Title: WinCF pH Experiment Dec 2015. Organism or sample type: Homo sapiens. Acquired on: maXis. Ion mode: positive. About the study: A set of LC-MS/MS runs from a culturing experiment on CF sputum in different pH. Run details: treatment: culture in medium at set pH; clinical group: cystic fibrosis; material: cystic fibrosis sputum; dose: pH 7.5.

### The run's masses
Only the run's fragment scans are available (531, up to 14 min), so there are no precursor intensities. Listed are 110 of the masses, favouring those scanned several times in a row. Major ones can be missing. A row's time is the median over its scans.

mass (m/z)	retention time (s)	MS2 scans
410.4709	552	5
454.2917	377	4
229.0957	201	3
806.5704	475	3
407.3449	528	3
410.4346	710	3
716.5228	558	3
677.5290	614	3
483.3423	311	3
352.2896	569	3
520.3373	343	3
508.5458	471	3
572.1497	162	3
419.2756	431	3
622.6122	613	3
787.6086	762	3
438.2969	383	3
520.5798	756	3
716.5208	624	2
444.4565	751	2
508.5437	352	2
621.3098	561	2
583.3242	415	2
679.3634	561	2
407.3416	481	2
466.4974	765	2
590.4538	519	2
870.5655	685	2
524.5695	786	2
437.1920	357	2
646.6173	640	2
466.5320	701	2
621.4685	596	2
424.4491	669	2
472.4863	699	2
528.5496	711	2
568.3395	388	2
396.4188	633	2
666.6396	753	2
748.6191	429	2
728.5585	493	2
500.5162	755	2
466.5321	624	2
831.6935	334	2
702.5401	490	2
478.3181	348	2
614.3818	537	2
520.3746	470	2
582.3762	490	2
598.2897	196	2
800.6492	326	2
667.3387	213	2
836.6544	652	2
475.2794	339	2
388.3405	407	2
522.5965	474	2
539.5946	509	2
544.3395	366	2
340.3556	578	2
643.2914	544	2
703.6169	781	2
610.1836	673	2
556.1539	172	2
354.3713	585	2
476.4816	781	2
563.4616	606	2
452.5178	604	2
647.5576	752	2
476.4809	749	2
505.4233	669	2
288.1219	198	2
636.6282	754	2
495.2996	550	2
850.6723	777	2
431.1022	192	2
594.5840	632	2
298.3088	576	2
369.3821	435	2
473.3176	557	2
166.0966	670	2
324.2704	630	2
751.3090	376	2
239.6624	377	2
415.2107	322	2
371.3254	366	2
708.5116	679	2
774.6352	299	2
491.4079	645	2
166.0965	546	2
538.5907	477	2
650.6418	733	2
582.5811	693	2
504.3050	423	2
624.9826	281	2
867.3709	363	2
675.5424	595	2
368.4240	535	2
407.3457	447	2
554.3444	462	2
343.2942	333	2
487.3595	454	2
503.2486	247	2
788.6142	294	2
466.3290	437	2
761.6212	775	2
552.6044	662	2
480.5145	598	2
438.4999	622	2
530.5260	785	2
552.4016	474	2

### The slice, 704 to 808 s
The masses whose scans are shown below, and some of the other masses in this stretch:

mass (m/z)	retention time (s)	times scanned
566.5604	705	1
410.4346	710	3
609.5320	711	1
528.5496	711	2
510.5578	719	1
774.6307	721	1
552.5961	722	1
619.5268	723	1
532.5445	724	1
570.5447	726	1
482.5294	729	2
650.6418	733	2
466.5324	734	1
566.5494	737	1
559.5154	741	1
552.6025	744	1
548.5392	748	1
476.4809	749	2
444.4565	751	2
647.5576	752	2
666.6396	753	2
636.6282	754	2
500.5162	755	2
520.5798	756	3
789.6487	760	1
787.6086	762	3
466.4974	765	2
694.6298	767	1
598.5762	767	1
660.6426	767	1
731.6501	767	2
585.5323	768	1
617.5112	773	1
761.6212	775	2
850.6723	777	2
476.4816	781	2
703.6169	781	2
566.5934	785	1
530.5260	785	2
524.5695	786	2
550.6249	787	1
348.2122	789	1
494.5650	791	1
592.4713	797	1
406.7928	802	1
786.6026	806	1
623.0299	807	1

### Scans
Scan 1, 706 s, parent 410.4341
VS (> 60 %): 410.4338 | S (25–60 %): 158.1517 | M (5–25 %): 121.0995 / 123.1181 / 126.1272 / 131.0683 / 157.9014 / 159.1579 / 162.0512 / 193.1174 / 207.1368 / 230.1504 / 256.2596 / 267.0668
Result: Best ion formula, uncertain: C27H56NO+. This scan alone may not settle the call. Some main peaks are unassigned, so the spectrum may be mixed.

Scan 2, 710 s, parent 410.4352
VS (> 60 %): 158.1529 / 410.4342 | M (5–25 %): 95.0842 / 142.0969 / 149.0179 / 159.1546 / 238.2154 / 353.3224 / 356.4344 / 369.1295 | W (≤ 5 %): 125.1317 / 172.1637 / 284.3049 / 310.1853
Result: Best ion formula, uncertain: C27H56NO+. This scan alone may not settle the call. (p = 0.86).
Peak assignments: 410.4342 precursor; 158.1529 C9H20NO+; 125.1317 C9H17+; 95.0842 C7H11+

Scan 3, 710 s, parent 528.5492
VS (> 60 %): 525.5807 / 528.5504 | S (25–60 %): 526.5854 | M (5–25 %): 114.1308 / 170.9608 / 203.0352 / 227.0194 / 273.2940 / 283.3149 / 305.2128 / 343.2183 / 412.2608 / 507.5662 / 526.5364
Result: Best ion formula, uncertain: C37H70N+. This scan alone may not settle the call. Some main peaks are unassigned, so the spectrum may be mixed.

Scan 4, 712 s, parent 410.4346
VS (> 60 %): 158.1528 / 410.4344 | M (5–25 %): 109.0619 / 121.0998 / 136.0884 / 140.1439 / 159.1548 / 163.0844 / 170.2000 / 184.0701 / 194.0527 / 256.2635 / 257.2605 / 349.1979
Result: Best ion formula, uncertain: C27H56NO+. This scan alone may not settle the call. (p = 0.88).
Peak assignments: 410.4344 precursor; 256.2635 C16H34NO+ loss of C11H22; 158.1528 C9H20NO+; 140.1439 C9H18N+; 121.0998 C9H13+

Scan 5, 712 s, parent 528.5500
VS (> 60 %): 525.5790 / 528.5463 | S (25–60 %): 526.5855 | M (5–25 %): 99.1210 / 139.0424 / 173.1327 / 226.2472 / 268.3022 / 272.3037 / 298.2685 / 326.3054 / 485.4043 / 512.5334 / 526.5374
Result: Fragments with one fitting formula: 173.1327 C13H17+.

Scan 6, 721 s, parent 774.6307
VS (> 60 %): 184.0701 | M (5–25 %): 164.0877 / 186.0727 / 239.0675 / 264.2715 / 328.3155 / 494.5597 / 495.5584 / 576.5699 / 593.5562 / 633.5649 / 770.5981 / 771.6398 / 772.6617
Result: Best ion formula, uncertain: C44H89NO7P+.

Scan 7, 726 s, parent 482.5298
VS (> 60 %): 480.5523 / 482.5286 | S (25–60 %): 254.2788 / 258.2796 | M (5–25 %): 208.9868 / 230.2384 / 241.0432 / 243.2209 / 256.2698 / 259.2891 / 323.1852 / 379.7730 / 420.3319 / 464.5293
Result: No annotation.

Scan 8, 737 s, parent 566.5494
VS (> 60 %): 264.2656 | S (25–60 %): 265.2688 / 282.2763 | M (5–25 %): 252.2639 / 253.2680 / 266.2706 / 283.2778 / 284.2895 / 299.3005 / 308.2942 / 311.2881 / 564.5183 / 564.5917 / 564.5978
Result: Fragments are those of a ceramide. Mass fits Cer 18:1;O2/18:0, C36H71NO3, as [M+H]+.
Peak assignments: 308.2942 C20H38NO+; 282.2763 C18H36NO+

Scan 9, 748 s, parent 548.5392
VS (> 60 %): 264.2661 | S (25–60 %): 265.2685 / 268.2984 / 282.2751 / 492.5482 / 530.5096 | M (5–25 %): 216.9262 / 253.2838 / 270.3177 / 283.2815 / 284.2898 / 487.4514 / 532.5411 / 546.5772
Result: ceramide; Cer 18:1;O2/18:0; C36H71NO3; [M+H-H2O]+. Double-bond positions are not determined.
Peak assignments: 492.5482 C34H70N+ loss of C2O2; 268.2984 C18H38N+; 264.2661 C18H34N+

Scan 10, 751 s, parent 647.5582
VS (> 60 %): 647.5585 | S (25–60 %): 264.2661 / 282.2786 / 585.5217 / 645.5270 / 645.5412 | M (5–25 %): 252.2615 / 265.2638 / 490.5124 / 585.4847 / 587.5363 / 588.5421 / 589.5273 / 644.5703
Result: Losses from the precursor: C2H4O2 to 587.5363.

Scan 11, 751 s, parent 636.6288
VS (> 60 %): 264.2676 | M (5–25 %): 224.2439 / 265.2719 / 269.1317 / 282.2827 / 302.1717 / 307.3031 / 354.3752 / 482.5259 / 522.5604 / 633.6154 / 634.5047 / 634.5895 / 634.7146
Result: Tentatively the lipid Cer 41:1;O2 (C41H81NO3, [M+H]+). Some main peaks are unassigned, so the spectrum may be mixed.

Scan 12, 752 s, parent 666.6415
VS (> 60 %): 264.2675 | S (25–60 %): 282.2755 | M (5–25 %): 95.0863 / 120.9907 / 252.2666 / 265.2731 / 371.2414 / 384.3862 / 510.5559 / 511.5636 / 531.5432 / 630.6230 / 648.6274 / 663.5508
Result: Losses from the precursor: 2 H2O to 630.6230. Fragments with one fitting formula: 95.0863 C7H11+.

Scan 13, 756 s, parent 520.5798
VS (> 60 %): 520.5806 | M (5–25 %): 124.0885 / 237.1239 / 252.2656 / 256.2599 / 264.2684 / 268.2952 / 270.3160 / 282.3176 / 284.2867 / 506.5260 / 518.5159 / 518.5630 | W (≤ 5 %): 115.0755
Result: Fragments with one fitting formula: 115.0755 C6H11O2+.

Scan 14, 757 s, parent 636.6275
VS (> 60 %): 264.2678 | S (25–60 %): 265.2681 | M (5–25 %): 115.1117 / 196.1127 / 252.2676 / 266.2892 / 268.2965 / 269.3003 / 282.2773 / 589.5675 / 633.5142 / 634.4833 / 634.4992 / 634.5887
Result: ceramide; Cer 18:1;O2/23:0; C41H81NO3; [M+H]+.
Peak assignments: 282.2773 C18H36NO+; 264.2678 C18H34N+; 252.2676 C17H34N+; 115.1117 C7H15O+

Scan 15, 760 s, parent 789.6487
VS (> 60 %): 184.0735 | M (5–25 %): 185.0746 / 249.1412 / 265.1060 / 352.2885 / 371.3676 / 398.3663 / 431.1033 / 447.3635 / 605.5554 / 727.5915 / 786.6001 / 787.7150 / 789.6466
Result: Unassigned.

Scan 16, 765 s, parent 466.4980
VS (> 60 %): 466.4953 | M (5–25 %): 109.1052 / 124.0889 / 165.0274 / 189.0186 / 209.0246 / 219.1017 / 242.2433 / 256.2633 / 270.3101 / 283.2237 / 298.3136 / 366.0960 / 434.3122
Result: Best ion formula, uncertain: C31H64NO+. This scan alone may not settle the call.

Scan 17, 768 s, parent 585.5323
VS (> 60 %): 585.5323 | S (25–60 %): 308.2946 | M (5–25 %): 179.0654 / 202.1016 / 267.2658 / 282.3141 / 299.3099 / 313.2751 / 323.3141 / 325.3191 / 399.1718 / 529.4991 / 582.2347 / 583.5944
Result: Formula candidates: C38H69N2O2+ 0.16.

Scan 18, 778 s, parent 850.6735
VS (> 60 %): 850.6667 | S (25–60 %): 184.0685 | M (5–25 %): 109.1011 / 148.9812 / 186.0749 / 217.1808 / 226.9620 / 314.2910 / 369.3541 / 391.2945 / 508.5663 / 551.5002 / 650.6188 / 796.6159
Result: Fragments with one fitting formula: 109.1011 C8H13+.

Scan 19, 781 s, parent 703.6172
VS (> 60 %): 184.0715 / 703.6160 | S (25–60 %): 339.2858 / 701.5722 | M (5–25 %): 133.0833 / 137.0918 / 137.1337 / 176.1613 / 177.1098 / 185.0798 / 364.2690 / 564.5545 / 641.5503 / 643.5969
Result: Losses from the precursor: C2H4O2 to 643.5969.

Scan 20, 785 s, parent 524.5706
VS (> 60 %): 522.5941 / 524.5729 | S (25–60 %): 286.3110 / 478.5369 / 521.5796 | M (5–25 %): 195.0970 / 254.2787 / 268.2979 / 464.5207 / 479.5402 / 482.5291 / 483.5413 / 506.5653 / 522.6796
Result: Best ion formula, uncertain: C35H74NO+. This scan alone may not settle the call.

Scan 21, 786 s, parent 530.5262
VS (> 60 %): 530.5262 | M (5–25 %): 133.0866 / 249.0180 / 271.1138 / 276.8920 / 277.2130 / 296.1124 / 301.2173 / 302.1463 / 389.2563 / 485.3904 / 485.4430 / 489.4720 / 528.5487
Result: Best ion formula, uncertain: C36H68NO+. This scan alone may not settle the call.

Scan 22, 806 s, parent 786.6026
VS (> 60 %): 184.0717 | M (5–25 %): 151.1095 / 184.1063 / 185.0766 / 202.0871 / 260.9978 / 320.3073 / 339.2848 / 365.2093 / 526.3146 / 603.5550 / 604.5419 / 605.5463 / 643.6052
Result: Composition C44H85NO8P+; not identified further. This scan alone may not settle the call. (p = 0.90).
Peak assignments: 605.5463 C39H73O4+ loss of C5H12NO4P

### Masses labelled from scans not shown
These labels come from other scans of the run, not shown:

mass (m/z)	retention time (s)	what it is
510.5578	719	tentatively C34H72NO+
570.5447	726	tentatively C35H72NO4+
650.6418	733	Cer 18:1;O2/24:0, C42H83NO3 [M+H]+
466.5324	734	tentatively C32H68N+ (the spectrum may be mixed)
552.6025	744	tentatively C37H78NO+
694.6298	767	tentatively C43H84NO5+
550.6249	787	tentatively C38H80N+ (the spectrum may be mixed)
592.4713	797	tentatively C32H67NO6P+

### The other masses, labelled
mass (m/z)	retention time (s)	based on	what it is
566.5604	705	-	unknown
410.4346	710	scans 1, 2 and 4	tentatively C27H56NO+ (the spectrum may be mixed)
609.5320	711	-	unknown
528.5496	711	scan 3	tentatively C37H70N+ (the spectrum may be mixed)
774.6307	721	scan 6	tentatively C44H89NO7P+
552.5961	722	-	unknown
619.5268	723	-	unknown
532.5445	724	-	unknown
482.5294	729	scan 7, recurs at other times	unknown (perhaps background, or a peak's tail)
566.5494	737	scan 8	Cer 18:1;O2/18:0, C36H71NO3 [M+H]+
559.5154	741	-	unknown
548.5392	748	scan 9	Cer 18:1;O2/18:0, C36H71NO3 [M+H-H2O]+
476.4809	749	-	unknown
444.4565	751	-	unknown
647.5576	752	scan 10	unknown
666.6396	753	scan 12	unknown
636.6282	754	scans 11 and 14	Cer 18:1;O2/23:0, C41H81NO3 [M+H]+
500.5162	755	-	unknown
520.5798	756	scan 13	unknown
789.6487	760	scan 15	unknown
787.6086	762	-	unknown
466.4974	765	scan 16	tentatively C31H64NO+
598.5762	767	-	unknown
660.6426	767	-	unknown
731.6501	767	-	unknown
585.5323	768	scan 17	unknown
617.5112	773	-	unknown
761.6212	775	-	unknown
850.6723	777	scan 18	unknown
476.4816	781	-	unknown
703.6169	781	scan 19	unknown
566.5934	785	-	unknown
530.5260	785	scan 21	tentatively C36H68NO+
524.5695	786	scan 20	tentatively C35H74NO+
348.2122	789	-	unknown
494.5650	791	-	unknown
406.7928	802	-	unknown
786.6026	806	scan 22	probably C44H85NO8P+
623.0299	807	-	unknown